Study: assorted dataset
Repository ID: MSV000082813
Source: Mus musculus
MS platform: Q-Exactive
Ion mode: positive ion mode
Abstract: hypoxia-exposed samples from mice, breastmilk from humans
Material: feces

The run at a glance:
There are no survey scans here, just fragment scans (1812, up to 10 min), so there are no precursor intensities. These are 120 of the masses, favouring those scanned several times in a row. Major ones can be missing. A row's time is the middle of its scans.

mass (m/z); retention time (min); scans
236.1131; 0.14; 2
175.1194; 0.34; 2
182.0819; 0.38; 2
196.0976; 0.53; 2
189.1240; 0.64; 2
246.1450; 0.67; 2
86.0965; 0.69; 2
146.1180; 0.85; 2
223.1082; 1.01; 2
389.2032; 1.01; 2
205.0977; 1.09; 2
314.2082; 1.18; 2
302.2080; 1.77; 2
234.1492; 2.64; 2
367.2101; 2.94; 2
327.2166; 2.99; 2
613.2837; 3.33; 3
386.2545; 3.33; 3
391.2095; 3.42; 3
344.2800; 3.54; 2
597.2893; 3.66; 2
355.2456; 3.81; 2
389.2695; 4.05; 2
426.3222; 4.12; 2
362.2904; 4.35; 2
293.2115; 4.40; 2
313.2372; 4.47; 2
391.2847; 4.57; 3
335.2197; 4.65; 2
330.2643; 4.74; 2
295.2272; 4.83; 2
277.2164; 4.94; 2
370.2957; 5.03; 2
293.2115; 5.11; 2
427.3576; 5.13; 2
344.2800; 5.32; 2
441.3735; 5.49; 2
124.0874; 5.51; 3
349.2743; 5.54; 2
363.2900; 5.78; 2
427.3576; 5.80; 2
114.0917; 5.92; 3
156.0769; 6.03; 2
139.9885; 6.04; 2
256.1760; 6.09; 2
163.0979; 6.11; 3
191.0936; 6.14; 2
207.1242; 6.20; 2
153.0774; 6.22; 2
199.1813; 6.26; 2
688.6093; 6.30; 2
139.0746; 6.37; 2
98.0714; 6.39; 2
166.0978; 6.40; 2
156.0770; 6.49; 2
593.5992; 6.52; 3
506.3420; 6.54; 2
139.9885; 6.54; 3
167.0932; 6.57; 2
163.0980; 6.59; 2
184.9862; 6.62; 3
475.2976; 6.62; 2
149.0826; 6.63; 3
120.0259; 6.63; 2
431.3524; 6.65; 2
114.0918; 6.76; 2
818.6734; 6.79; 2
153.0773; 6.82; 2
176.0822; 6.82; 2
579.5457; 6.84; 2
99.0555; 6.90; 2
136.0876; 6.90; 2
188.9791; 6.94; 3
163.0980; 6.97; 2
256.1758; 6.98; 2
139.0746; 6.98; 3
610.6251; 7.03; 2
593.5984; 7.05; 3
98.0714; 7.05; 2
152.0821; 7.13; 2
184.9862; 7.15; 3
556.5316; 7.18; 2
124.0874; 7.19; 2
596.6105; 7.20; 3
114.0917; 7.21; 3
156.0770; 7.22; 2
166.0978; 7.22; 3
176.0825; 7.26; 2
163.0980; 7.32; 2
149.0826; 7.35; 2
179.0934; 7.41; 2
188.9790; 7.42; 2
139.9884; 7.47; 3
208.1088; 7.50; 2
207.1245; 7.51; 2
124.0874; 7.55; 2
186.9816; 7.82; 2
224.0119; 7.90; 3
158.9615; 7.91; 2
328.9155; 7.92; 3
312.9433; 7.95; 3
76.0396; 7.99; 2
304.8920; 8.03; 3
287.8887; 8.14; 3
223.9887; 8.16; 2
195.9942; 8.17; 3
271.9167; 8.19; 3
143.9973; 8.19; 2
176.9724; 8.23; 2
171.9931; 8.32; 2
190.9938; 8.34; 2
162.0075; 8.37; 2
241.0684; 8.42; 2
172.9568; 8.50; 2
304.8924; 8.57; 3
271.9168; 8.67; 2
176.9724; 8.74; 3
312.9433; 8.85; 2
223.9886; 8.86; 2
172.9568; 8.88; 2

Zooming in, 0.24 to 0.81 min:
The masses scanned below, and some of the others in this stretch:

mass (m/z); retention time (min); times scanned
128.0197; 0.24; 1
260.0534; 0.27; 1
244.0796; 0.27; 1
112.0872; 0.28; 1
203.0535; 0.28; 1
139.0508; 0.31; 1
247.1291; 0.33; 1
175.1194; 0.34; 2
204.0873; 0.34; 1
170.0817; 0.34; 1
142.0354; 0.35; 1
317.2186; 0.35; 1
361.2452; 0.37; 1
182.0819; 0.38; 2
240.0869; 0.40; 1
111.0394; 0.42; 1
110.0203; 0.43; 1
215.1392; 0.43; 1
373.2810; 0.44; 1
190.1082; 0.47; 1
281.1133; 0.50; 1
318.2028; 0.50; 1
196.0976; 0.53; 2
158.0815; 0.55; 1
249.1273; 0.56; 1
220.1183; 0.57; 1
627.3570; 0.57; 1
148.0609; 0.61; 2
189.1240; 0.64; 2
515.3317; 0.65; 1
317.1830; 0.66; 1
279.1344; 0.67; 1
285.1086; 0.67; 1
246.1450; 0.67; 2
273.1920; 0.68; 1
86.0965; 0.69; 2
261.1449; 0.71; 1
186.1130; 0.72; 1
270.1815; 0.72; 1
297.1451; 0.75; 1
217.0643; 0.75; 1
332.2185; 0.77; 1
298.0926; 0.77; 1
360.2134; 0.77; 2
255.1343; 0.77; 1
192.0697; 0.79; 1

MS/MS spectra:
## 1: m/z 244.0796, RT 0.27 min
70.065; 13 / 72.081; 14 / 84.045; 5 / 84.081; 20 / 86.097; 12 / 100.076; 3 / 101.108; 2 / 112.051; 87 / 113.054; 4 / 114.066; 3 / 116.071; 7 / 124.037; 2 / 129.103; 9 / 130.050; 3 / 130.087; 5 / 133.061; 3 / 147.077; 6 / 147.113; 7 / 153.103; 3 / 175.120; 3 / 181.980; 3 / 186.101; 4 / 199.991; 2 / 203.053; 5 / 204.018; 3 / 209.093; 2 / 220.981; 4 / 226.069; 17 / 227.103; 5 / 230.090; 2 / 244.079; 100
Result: Likely formula C8H15NO6 ([M+Na]+, ion C8H15NNaO6+). Confidence 0.96. Likely class: Organooxygen compounds.
Peaks: m/z 70.065 C4H8N+; m/z 72.081 C4H10N+; m/z 84.045 C4H6NO+; m/z 84.081 C5H10N+; m/z 86.097 C5H12N+; m/z 116.071 C5H10NO2+; m/z 130.087 C6H12NO2+; m/z 203.053 C6H12NaO6+ loss of C2H3N; m/z 226.069 C8H13NNaO5+ loss of H2O; m/z 244.079 C8H15NNaO6+ precursor
Candidates for C8H15NO6 [M+Na]+, with the chance of each: N-acetylglucosamine, CC(=O)NC1C(O)OC(CO)C(O)C1O: 47%; N-Acetyl-D-Mannosamine, CC(=O)NC(C=O)C(O)C(O)C(O)CO: 7%; CN(C=O)C1C(O)OC(CO)C(O)C1O: 7%; other: 39%

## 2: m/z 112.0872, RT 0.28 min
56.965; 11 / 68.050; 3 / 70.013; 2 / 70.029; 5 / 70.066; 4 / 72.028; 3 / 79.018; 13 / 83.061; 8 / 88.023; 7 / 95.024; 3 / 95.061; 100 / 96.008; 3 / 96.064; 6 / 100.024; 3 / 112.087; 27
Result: Likely formula C5H9N3 ([M+H]+, ion C5H10N3+). A better scan would help confirm this. Confidence 0.93.
Peaks: m/z 83.061 C4H7N2+ loss of CH3N; m/z 95.061 C5H7N2+ loss of NH3; m/z 112.087 C5H10N3+ precursor
Candidates for C5H9N3 [M+H]+, with the chance of each: Histamine, NCCc1c[nH]cn1: 44%; other: 56%

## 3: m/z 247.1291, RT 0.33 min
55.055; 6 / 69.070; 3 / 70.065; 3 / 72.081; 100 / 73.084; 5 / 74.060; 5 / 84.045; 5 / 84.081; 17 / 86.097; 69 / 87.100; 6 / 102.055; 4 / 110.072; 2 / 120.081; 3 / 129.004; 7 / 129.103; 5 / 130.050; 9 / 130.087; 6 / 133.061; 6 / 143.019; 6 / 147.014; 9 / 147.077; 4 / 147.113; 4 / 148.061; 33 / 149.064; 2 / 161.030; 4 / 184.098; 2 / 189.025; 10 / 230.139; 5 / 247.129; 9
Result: Likely formula C10H18N2O5 ([M+H]+, ion C10H19N2O5+). Confidence 0.97.
Peaks: m/z 55.055 C4H7+; m/z 72.081 C4H10N+; m/z 74.060 C3H8NO+; m/z 84.045 C4H6NO+; m/z 84.081 C5H10N+; m/z 86.097 C5H12N+; m/z 102.055 C4H8NO2+; m/z 129.103 C6H13N2O+; m/z 130.050 C5H8NO3+; m/z 130.087 C6H12NO2+; m/z 133.061 C4H9N2O3+; m/z 147.113 C6H15N2O2+; m/z 148.061 C5H10NO4+ loss of C5H9NO; m/z 247.129 C10H19N2O5+ precursor

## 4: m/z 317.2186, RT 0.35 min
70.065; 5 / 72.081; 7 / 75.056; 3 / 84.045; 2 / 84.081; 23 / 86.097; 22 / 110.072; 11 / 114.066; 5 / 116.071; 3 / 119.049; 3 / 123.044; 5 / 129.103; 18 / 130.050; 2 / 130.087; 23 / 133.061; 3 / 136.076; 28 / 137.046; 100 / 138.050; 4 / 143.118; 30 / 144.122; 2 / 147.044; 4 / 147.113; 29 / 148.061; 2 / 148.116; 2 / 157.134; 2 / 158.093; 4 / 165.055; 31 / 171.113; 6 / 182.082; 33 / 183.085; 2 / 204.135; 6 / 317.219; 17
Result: Likely formula C14H28N4O4 ([M+H]+, ion C14H29N4O4+). Confidence 1.00. Likely class: Polypeptides.
Peaks: m/z 70.065 C4H8N+; m/z 72.081 C4H10N+; m/z 84.081 C5H10N+; m/z 86.097 C5H12N+; m/z 110.072 C5H8N3+; m/z 114.066 C4H8N3O+; m/z 123.044 C7H7O2+; m/z 129.103 C6H13N2O+; m/z 130.087 C6H12NO2+; m/z 136.076 C8H10NO+; m/z 137.046 C5H5N4O+; m/z 143.118 C7H15N2O+; m/z 147.044 C9H7O2+; m/z 147.113 C6H15N2O2+; m/z 165.055 C9H9O3+; m/z 171.113 C8H15N2O2+; m/z 204.135 C8H18N3O3+; m/z 317.219 C14H29N4O4+ precursor
Candidates for C14H28N4O4 [M+H]+, with the chance of each: glycylisoleucyllysine, CCC(C)C(NC(=O)CN)C(=O)NC(CCCCN)C(=O)O: 6%; leucylglycyllysine, CC(C)CC(N)C(=O)NCC(=O)NC(CCCCN)C(=O)O: 3%; isoleucylglycyllysine, CCC(C)C(N)C(=O)NCC(=O)NC(CCCCN)C(=O)O: 3%; other: 88%

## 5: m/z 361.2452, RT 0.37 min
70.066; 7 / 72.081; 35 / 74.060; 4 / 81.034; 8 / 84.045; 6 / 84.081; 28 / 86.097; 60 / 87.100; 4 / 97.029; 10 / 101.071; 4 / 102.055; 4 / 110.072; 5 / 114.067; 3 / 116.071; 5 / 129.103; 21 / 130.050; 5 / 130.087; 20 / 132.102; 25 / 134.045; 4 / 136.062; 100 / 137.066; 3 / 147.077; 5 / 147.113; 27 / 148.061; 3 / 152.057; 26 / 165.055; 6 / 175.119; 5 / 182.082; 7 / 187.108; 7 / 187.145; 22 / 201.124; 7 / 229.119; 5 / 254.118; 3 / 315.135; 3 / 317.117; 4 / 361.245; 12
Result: The ion is C16H33N4O5+. Confidence 0.98.
Peaks: m/z 70.066 C4H8N+; m/z 72.081 C4H10N+; m/z 81.034 C5H5O+; m/z 84.045 C4H6NO+; m/z 84.081 C5H10N+; m/z 86.097 C5H12N+; m/z 97.029 C5H5O2+; m/z 101.071 C4H9N2O+; m/z 110.072 C5H8N3+; m/z 116.071 C5H10NO2+; m/z 129.103 C6H13N2O+; m/z 130.050 C5H8NO3+; m/z 130.087 C6H12NO2+; m/z 132.102 C6H14NO2+; m/z 147.077 C5H11N2O3+; m/z 147.113 C6H15N2O2+; m/z 165.055 C9H9O3+; m/z 175.119 C6H15N4O2+; m/z 182.082 C9H12NO3+; m/z 187.108 C8H15N2O3+; m/z 187.145 C9H19N2O2+; m/z 201.124 C9H17N2O3+; m/z 229.119 C10H17N2O4+; m/z 361.245 C16H33N4O5+ precursor

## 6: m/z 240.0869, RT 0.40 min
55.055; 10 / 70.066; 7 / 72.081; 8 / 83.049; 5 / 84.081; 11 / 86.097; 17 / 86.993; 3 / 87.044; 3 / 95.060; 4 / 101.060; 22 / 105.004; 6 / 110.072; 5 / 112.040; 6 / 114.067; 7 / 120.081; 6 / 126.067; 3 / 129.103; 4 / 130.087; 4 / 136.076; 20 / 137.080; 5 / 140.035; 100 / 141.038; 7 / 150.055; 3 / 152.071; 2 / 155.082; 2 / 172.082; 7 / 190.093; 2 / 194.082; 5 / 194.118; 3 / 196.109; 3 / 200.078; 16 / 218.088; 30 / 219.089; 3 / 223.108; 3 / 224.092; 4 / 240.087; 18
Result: Tentative composition C11H14NO5+. Confidence 0.50.
Peaks: m/z 55.055 C4H7+; m/z 70.066 C4H8N+; m/z 72.081 C4H10N+; m/z 83.049 C5H7O+; m/z 84.081 C5H10N+; m/z 101.060 C5H9O2+; m/z 112.040 C5H6NO2+; m/z 120.081 C8H10N+; m/z 136.076 C8H10NO+; m/z 140.035 C6H6NO3+; m/z 194.082 C10H12NO3+ loss of CH2O2; m/z 240.087 C11H14NO5+ precursor

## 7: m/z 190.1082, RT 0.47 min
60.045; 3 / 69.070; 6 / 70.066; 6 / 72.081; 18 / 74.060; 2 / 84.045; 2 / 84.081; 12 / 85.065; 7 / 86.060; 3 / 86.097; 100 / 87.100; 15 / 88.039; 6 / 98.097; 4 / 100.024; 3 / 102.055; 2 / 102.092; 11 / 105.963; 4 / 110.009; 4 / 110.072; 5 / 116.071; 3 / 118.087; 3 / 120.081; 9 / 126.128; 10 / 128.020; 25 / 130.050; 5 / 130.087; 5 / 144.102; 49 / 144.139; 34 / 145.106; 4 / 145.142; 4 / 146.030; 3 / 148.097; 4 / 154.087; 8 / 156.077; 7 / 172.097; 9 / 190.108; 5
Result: The ion is C8H16NO4+. Confidence 1.00.
Peaks: m/z 69.070 C5H9+; m/z 70.066 C4H8N+; m/z 72.081 C4H10N+; m/z 84.081 C5H10N+; m/z 85.065 C5H9O+; m/z 86.097 C5H12N+; m/z 88.039 C3H6NO2+; m/z 102.092 C5H12NO+ loss of C3H4O3; m/z 130.050 C5H8NO3+ loss of C3H8O; m/z 130.087 C6H12NO2+ loss of C2H4O2; m/z 144.102 C7H14NO2+ loss of CH2O2; m/z 154.087 C8H12NO2+ loss of 2 H2O; m/z 172.097 C8H14NO3+ loss of H2O; m/z 190.108 C8H16NO4+ precursor

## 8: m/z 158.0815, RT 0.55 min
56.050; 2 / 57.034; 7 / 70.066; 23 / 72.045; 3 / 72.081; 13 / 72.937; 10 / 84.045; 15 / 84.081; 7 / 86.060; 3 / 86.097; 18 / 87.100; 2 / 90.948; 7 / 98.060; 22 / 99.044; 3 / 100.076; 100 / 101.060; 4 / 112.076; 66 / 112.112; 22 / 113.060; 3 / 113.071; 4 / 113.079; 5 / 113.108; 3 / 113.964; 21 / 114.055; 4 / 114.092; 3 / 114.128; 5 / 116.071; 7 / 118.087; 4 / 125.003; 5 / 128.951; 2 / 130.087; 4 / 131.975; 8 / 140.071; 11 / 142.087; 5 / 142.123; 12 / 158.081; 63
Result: Likely formula C7H11NO3 ([M+H]+, ion C7H12NO3+). Confidence 0.88.
Peaks: m/z 57.034 C3H5O+; m/z 70.066 C4H8N+ loss of C3H4O3; m/z 72.081 C4H10N+ loss of C3H2O3; m/z 84.045 C4H6NO+ loss of C3H6O2; m/z 84.081 C5H10N+ loss of C2H2O3; m/z 86.097 C5H12N+ loss of C2O3; m/z 98.060 C5H8NO+ loss of C2H4O2; m/z 100.076 C5H10NO+ loss of C2H2O2; m/z 101.060 C5H9O2+ loss of C2H3NO; m/z 112.076 C6H10NO+ loss of CH2O2; m/z 116.071 C5H10NO2+ loss of C2H2O; m/z 130.087 C6H12NO2+ loss of CO; m/z 140.071 C7H10NO2+ loss of H2O; m/z 158.081 C7H12NO3+ precursor
Candidates for C7H11NO3 [M+H]+, with the chance of each: N-acetylproline, CC(=O)N1CCCC1C(=O)O: 19%; other: 81%

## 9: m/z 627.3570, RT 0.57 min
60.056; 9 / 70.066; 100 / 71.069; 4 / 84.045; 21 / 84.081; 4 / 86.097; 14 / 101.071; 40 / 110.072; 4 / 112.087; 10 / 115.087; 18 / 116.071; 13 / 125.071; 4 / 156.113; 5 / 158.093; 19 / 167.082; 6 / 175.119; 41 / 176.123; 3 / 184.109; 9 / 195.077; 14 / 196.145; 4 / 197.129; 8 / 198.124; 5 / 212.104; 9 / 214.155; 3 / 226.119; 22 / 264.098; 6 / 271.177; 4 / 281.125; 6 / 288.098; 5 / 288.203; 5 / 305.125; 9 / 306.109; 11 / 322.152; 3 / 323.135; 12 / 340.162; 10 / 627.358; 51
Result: Likely formula C26H46N10O8 ([M+H]+, ion C26H47N10O8+). Confidence 0.99. Likely class: Polypeptides.
Peaks: m/z 70.066 C4H8N+; m/z 84.045 C4H6NO+; m/z 86.097 C5H12N+; m/z 101.071 C4H9N2O+; m/z 112.087 C5H10N3+; m/z 115.087 C5H11N2O+; m/z 116.071 C5H10NO2+; m/z 156.113 C7H14N3O+; m/z 158.093 C6H12N3O2+; m/z 167.082 C8H11N2O2+; m/z 175.119 C6H15N4O2+; m/z 184.109 C8H14N3O2+; m/z 195.077 C9H11N2O3+; m/z 196.145 C10H18N3O+; m/z 197.129 C10H17N2O2+; m/z 198.124 C9H16N3O2+; m/z 212.104 C9H14N3O3+; m/z 226.119 C10H16N3O3+; m/z 264.098 C12H14N3O4+; m/z 288.098 C14H14N3O4+; m/z 288.203 C12H26N5O3+; m/z 306.109 C14H16N3O5+; m/z 323.135 C14H19N4O5+; m/z 340.162 C14H22N5O5+; m/z 627.358 C26H47N10O8+ precursor

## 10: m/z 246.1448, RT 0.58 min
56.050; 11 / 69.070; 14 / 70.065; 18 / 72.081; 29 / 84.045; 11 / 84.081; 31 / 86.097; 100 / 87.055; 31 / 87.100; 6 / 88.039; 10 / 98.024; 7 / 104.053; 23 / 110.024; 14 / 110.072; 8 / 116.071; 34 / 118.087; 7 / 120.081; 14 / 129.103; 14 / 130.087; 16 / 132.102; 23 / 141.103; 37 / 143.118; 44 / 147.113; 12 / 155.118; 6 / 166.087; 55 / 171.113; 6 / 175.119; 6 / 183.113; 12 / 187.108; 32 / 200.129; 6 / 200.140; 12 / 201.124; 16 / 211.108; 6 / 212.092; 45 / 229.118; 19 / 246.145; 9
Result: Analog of aspartylleucine (CC(C)CC(NC(=O)C(N)CC(=O)O)C(=O)O); mass difference -0.9840, +HN -O. Ion C10H20N3O4+, neutral C10H19N3O4. Most simply O replaced by NH (such as acid to amide), position undetermined. The scaffold is a hypothesis.
Peaks: m/z 56.050 C3H6N+; m/z 69.070 C5H9+; m/z 70.065 C4H8N+; m/z 72.081 C4H10N+; m/z 84.045 C4H6NO+; m/z 84.081 C5H10N+; m/z 86.097 C5H12N+; m/z 87.055 C3H7N2O+; m/z 88.039 C3H6NO2+; m/z 98.024 C4H4NO2+; m/z 110.024 C5H4NO2+; m/z 110.072 C5H8N3+; m/z 116.071 C5H10NO2+; m/z 120.081 C8H10N+; m/z 129.103 C6H13N2O+; m/z 132.102 C6H14NO2+; m/z 141.103 C7H13N2O+; m/z 143.118 C7H15N2O+; m/z 155.118 C8H15N2O+ loss of C2H5NO3; m/z 166.087 C9H12NO2+; m/z 183.113 C9H15N2O2+ loss of CH5NO2; m/z 187.108 C8H15N2O3+ loss of C2H5NO; m/z 200.140 C9H18N3O2+ loss of CH2O2; m/z 201.124 C9H17N2O3+ loss of CH3NO; m/z 211.108 C10H15N2O3+ loss of H2O + NH3; m/z 229.118 C10H17N2O4+ loss of NH3; m/z 246.145 C10H20N3O4+ precursor

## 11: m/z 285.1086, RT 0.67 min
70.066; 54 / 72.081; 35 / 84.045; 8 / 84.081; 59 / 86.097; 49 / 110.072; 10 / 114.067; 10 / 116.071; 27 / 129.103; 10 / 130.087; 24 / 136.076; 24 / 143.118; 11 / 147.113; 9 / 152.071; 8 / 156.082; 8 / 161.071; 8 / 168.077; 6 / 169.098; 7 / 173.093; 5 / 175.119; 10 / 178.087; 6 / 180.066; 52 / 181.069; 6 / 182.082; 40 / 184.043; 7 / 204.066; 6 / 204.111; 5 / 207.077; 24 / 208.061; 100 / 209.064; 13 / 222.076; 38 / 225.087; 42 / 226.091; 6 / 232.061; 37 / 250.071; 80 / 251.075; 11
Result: The ion is C12H17N2O6+. Confidence 0.99.
Peaks: m/z 70.066 C4H8N+; m/z 72.081 C4H10N+; m/z 84.045 C4H6NO+; m/z 84.081 C5H10N+; m/z 86.097 C5H12N+; m/z 116.071 C5H10NO2+; m/z 129.103 C6H13N2O+; m/z 130.087 C6H12NO2+; m/z 136.076 C8H10NO+; m/z 152.071 C8H10NO2+; m/z 156.082 C11H10N+; m/z 161.071 C9H9N2O+; m/z 169.098 C8H13N2O2+; m/z 173.093 C7H13N2O3+; m/z 178.087 C10H12NO2+; m/z 180.066 C9H10NO3+; m/z 182.082 C9H12NO3+; m/z 204.066 C11H10NO3+; m/z 207.077 C10H11N2O3+ loss of C2H6O3; m/z 208.061 C10H10NO4+ loss of C2H7NO2; m/z 222.076 C11H12NO4+ loss of CH5NO2; m/z 225.087 C10H13N2O4+ loss of C2H4O2; m/z 232.061 C12H10NO4+ loss of 2 H2O + NH3; m/z 250.071 C12H12NO5+ loss of H2O + NH3

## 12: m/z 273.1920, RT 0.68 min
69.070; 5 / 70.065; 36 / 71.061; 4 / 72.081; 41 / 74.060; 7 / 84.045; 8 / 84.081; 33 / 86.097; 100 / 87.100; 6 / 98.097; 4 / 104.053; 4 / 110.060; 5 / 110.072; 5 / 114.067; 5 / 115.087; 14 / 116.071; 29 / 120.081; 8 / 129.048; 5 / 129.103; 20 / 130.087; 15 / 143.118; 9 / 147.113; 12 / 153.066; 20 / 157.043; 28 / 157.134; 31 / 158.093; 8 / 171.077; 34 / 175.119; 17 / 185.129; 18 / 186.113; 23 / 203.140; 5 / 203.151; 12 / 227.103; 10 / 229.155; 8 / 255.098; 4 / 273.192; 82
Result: C12H25N4O3+ fits the precursor's mass; [M+H]+ of C12H24N4O3. Structure not assigned.
Peaks: m/z 69.070 C5H9+; m/z 70.065 C4H8N+; m/z 71.061 C3H7N2+; m/z 72.081 C4H10N+; m/z 74.060 C3H8NO+; m/z 84.045 C4H6NO+; m/z 84.081 C5H10N+; m/z 86.097 C5H12N+; m/z 98.097 C6H12N+; m/z 110.060 C6H8NO+; m/z 110.072 C5H8N3+; m/z 114.067 C4H8N3O+; m/z 115.087 C5H11N2O+; m/z 116.071 C5H10NO2+; m/z 120.081 C8H10N+; m/z 129.103 C6H13N2O+; m/z 130.087 C6H12NO2+; m/z 143.118 C7H15N2O+; m/z 147.113 C6H15N2O2+; m/z 157.134 C8H17N2O+; m/z 158.093 C6H12N3O2+; m/z 171.077 C7H11N2O3+; m/z 175.119 C6H15N4O2+ loss of C6H10O; m/z 185.129 C9H17N2O2+ loss of C3H8N2O; m/z 186.113 C9H16NO3+ loss of C3H9N3; m/z 203.140 C9H19N2O3+ loss of C3H6N2; m/z 203.151 C8H19N4O2+ loss of C4H6O; m/z 229.155 C11H21N2O3+ loss of CH4N2; m/z 273.192 C12H25N4O3+ precursor

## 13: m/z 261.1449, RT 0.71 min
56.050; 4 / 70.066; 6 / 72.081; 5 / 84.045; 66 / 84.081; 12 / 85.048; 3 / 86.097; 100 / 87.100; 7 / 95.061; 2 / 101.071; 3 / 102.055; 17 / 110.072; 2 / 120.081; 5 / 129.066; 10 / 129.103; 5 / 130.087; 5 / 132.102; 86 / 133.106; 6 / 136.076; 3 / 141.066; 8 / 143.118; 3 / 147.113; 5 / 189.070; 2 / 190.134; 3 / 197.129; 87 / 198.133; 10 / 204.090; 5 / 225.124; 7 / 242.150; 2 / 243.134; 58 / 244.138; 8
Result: Likely formula C11H20N2O5 ([M+H]+, ion C11H21N2O5+). Confidence 0.97.
Peaks: m/z 70.066 C4H8N+; m/z 72.081 C4H10N+; m/z 84.045 C4H6NO+; m/z 84.081 C5H10N+; m/z 86.097 C5H12N+; m/z 102.055 C4H8NO2+; m/z 120.081 C8H10N+; m/z 129.066 C5H9N2O2+; m/z 129.103 C6H13N2O+; m/z 130.087 C6H12NO2+; m/z 132.102 C6H14NO2+; m/z 141.066 C6H9N2O2+; m/z 147.113 C6H15N2O2+; m/z 197.129 C10H17N2O2+ loss of CH2O2 + H2O; m/z 225.124 C11H17N2O3+ loss of 2 H2O; m/z 243.134 C11H19N2O4+ loss of H2O
Candidates for C11H20N2O5 [M+H]+, with the chance of each: glutamylisoleucine, CCC(C)C(NC(=O)C(N)CCC(=O)O)C(=O)O: 43%; Glu-Leu, CC(C)CC(NC(=O)C(N)CCC(=O)O)C(=O)O: 3%; gamma-Glu-Ile, CCC(C)C(NC(=O)CCC(N)C(=O)O)C(=O)O: 3%; other: 51%

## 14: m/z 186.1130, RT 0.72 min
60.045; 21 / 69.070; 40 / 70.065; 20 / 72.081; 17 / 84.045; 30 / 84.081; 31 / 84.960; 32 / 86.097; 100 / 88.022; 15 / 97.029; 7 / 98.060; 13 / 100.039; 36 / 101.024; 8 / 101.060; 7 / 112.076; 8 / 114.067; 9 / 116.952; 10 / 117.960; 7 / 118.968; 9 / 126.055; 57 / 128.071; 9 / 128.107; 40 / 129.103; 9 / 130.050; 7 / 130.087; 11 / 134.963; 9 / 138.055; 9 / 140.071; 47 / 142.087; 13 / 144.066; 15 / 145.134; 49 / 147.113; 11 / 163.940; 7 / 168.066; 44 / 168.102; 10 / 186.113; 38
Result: The ion is C9H16NO3+. A better scan would help confirm this. Confidence 0.91.
Peaks: m/z 60.045 C2H6NO+; m/z 69.070 C5H9+; m/z 70.065 C4H8N+; m/z 72.081 C4H10N+; m/z 84.045 C4H6NO+; m/z 84.081 C5H10N+; m/z 86.097 C5H12N+; m/z 97.029 C5H5O2+ loss of C4H11NO; m/z 98.060 C5H8NO+ loss of C4H8O2; m/z 100.039 C4H6NO2+ loss of C5H10O; m/z 101.024 C4H5O3+ loss of C5H11N; m/z 101.060 C5H9O2+ loss of C4H7NO; m/z 112.076 C6H10NO+ loss of C3H6O2; m/z 126.055 C6H8NO2+ loss of C3H8O; m/z 128.071 C6H10NO2+ loss of C3H6O; m/z 128.107 C7H14NO+ loss of C2H2O2; m/z 130.050 C5H8NO3+ loss of C4H8; m/z 130.087 C6H12NO2+ loss of C3H4O; m/z 138.055 C7H8NO2+; m/z 140.071 C7H10NO2+ loss of C2H6O; m/z 142.087 C7H12NO2+ loss of C2H4O; m/z 144.066 C6H10NO3+ loss of C3H6; m/z 168.102 C9H14NO2+ loss of H2O; m/z 186.113 C9H16NO3+ precursor

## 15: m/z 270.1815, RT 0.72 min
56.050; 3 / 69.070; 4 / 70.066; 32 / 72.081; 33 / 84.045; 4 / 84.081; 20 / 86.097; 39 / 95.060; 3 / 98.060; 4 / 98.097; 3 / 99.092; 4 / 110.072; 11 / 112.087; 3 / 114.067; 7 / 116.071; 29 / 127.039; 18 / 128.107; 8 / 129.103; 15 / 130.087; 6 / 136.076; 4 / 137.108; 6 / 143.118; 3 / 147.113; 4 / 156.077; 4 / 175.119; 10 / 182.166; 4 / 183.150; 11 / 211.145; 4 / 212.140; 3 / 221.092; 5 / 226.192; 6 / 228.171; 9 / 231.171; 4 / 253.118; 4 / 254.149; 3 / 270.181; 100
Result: The ion is C13H24N3O3+. Another ion of the same compound would help confirm this. Confidence 0.92.
Peaks: m/z 56.050 C3H6N+; m/z 69.070 C5H9+; m/z 70.066 C4H8N+; m/z 72.081 C4H10N+; m/z 84.045 C4H6NO+; m/z 84.081 C5H10N+; m/z 86.097 C5H12N+; m/z 95.060 C5H7N2+; m/z 98.060 C5H8NO+; m/z 98.097 C6H12N+; m/z 99.092 C5H11N2+; m/z 110.072 C5H8N3+; m/z 112.087 C5H10N3+; m/z 114.067 C4H8N3O+; m/z 116.071 C5H10NO2+; m/z 127.039 C6H7O3+; m/z 128.107 C7H14NO+; m/z 129.103 C6H13N2O+; m/z 130.087 C6H12NO2+; m/z 136.076 C8H10NO+; m/z 137.108 C8H13N2+; m/z 143.118 C7H15N2O+; m/z 147.113 C6H15N2O2+; m/z 156.077 C6H10N3O2+; m/z 182.166 C10H20N3+ loss of C3H4O3; m/z 183.150 C10H19N2O+ loss of C3H5NO2; m/z 211.145 C11H19N2O2+ loss of C2H5NO; m/z 212.140 C10H18N3O2+ loss of C3H6O; m/z 226.192 C12H24N3O+ loss of CO2; m/z 228.171 C11H22N3O2+ loss of C2H2O; m/z 231.171 C11H23N2O3+ loss of C2HN; m/z 270.181 C13H24N3O3+ precursor

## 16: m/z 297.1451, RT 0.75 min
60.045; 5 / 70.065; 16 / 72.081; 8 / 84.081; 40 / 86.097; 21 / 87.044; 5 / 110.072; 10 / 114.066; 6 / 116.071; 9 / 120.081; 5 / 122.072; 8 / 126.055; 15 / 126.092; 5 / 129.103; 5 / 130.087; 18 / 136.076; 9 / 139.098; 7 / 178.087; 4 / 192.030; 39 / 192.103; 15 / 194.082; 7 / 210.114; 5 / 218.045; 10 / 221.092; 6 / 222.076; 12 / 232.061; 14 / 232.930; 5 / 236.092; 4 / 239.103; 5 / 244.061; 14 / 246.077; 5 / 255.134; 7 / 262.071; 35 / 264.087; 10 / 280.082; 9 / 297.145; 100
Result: Likely formula C14H20N2O5 ([M+H]+, ion C14H21N2O5+). Confidence 0.91. Likely class: Carboxylic acids and derivatives. A better scan would help confirm this.
Peaks: m/z 60.045 C2H6NO+; m/z 70.065 C4H8N+; m/z 72.081 C4H10N+; m/z 84.081 C5H10N+; m/z 86.097 C5H12N+; m/z 87.044 C4H7O2+; m/z 116.071 C5H10NO2+; m/z 120.081 C8H10N+; m/z 126.055 C6H8NO2+; m/z 126.092 C7H12NO+; m/z 129.103 C6H13N2O+; m/z 130.087 C6H12NO2+; m/z 136.076 C8H10NO+; m/z 178.087 C10H12NO2+; m/z 192.103 C11H14NO2+; m/z 194.082 C10H12NO3+; m/z 210.114 C11H16NO3+ loss of C3H5NO2; m/z 221.092 C11H13N2O3+ loss of C3H8O2; m/z 222.076 C11H12NO4+ loss of C3H9NO; m/z 236.092 C12H14NO4+ loss of C2H7NO; m/z 239.103 C11H15N2O4+ loss of C3H6O; m/z 255.134 C12H19N2O4+ loss of C2H2O; m/z 297.145 C14H21N2O5+ precursor
Candidates for C14H20N2O5 [M+H]+, with the chance of each: CC(=O)NC(CCCCn1cc(O)c(=O)cc1C)C(=O)O (in silico): 8%; CC(=O)NC(CCCCn1ccc(=O)c(O)c1C)C(=O)O (in silico): 4%; other: 88%

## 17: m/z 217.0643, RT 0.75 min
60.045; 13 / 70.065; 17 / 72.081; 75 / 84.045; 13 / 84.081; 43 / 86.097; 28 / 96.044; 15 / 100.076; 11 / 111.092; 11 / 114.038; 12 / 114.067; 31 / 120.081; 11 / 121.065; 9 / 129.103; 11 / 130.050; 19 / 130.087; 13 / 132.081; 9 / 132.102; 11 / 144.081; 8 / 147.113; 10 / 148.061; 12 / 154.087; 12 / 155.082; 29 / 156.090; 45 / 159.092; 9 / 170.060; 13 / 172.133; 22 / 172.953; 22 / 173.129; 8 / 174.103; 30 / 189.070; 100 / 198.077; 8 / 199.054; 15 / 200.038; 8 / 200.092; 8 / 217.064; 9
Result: Tentative composition C8H13N2O3S+. Confidence 0.53.
Peaks: m/z 60.045 C2H6NO+; m/z 70.065 C4H8N+; m/z 72.081 C4H10N+; m/z 84.045 C4H6NO+; m/z 84.081 C5H10N+; m/z 86.097 C5H12N+; m/z 96.044 C5H6NO+; m/z 100.076 C5H10NO+; m/z 111.092 C6H11N2+; m/z 114.038 C5H8NS+; m/z 120.081 C8H10N+ loss of H3NO3S; m/z 121.065 C8H9O+ loss of H4N2O2S; m/z 129.103 C6H13N2O+ loss of C2O2S; m/z 130.050 C5H8NO3+ loss of C3H5NS; m/z 130.087 C6H12NO2+ loss of C2HNOS; m/z 154.087 C8H12NO2+ loss of HNOS; m/z 155.082 C7H11N2O2+ loss of CH2OS; m/z 189.070 C7H13N2O2S+ loss of CO; m/z 199.054 C8H11N2O2S+ loss of H2O; m/z 200.038 C8H10NO3S+ loss of NH3; m/z 217.064 C8H13N2O3S+ precursor

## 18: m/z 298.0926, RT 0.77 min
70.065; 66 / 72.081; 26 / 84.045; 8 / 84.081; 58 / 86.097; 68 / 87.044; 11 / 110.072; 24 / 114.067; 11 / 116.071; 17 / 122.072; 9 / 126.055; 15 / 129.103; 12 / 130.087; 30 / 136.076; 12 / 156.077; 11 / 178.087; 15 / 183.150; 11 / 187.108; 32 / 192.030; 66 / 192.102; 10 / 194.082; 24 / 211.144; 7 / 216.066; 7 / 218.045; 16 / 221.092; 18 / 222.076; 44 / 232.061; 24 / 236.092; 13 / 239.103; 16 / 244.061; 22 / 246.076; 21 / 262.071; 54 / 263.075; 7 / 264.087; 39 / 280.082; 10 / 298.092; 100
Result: Likely formula C13H15NO7 ([M+H]+, ion C13H16NO7+). Confidence 0.78.
Peaks: m/z 70.065 C4H8N+; m/z 72.081 C4H10N+; m/z 84.045 C4H6NO+; m/z 84.081 C5H10N+; m/z 86.097 C5H12N+; m/z 87.044 C4H7O2+; m/z 116.071 C5H10NO2+; m/z 126.055 C6H8NO2+; m/z 130.087 C6H12NO2+; m/z 136.076 C8H10NO+; m/z 178.087 C10H12NO2+; m/z 192.030 C9H6NO4+; m/z 192.102 C11H14NO2+; m/z 194.082 C10H12NO3+; m/z 216.066 C12H10NO3+; m/z 218.045 C11H8NO4+; m/z 222.076 C11H12NO4+ loss of C2H4O3; m/z 232.061 C12H10NO4+; m/z 236.092 C12H14NO4+ loss of CH2O3; m/z 244.061 C13H10NO4+ loss of 3 H2O; m/z 262.071 C13H12NO5+ loss of 2 H2O; m/z 280.082 C13H14NO6+ loss of H2O; m/z 298.092 C13H16NO7+ precursor

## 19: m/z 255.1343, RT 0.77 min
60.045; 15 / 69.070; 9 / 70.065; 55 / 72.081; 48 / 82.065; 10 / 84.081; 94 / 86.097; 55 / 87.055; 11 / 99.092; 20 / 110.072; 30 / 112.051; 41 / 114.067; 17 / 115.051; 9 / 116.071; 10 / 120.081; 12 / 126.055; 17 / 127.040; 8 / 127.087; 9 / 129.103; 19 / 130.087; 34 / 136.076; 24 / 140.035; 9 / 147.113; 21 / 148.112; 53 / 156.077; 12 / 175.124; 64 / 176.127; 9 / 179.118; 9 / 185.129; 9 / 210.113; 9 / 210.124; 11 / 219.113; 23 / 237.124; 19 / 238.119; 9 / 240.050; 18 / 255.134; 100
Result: Tentative composition C12H19N2O4+. Confidence 0.87.
Peaks: m/z 60.045 C2H6NO+; m/z 69.070 C5H9+; m/z 70.065 C4H8N+; m/z 72.081 C4H10N+; m/z 82.065 C5H8N+; m/z 84.081 C5H10N+; m/z 86.097 C5H12N+; m/z 87.055 C3H7N2O+; m/z 99.092 C5H11N2+; m/z 115.051 C4H7N2O2+; m/z 116.071 C5H10NO2+; m/z 120.081 C8H10N+; m/z 126.055 C6H8NO2+; m/z 127.040 C6H7O3+; m/z 127.087 C6H11N2O+; m/z 129.103 C6H13N2O+; m/z 130.087 C6H12NO2+; m/z 136.076 C8H10NO+; m/z 140.035 C6H6NO3+; m/z 147.113 C6H15N2O2+; m/z 148.112 C10H14N+; m/z 175.124 C11H15N2+ loss of CH4O4; m/z 179.118 C10H15N2O+ loss of C2H4O3; m/z 185.129 C9H17N2O2+ loss of C3H2O2; m/z 210.113 C11H16NO3+ loss of CH3NO; m/z 219.113 C12H15N2O2+ loss of 2 H2O; m/z 237.124 C12H17N2O3+ loss of H2O; m/z 255.134 C12H19N2O4+ precursor

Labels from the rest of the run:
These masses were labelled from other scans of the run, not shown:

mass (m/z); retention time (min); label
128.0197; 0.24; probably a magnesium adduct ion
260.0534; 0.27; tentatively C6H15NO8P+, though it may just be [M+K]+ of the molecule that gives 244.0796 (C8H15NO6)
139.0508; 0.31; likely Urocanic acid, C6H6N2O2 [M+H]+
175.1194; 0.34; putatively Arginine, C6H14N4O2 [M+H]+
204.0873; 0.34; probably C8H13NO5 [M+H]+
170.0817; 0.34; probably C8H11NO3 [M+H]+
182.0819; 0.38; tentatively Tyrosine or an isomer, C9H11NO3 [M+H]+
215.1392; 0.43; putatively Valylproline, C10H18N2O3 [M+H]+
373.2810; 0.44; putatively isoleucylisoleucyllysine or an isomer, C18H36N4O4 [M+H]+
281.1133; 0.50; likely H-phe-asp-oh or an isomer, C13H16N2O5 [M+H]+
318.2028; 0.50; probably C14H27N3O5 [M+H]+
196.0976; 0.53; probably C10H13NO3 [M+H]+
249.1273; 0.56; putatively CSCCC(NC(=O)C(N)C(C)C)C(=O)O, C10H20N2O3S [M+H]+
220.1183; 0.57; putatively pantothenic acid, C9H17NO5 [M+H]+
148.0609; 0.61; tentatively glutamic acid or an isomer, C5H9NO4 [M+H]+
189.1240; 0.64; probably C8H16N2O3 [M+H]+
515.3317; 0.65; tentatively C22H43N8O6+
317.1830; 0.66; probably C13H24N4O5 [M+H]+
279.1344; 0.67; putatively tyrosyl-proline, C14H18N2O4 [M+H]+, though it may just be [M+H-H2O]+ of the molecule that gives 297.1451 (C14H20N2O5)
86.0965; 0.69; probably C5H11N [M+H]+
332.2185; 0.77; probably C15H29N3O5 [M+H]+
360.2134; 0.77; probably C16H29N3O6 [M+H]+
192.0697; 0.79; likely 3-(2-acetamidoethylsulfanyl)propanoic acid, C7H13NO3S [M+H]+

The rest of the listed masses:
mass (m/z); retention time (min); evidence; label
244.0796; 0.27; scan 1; probably C8H15NO6 [M+Na]+
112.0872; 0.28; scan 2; probably C5H9N3 [M+H]+
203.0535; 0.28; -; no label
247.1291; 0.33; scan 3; probably C10H18N2O5 [M+H]+
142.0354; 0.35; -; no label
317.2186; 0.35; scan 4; probably C14H28N4O4 [M+H]+
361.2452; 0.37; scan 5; C16H33N4O5+
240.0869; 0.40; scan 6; tentatively C11H14NO5+
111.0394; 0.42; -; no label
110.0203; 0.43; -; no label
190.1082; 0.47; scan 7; C8H16NO4+
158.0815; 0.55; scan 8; probably C7H11NO3 [M+H]+
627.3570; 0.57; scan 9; probably C26H46N10O8 [M+H]+
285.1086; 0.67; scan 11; C12H17N2O6+
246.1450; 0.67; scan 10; C10H20N3O4+
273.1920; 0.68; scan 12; probably C12H24N4O3 [M+H]+
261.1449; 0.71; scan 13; probably C11H20N2O5 [M+H]+
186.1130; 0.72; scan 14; probably C9H16NO3+
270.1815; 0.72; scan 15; probably C13H24N3O3+
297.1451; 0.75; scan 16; probably C14H20N2O5 [M+H]+
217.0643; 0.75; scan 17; tentatively C8H13N2O3S+
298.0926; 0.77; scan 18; probably C13H15NO7 [M+H]+
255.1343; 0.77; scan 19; tentatively C12H19N2O4+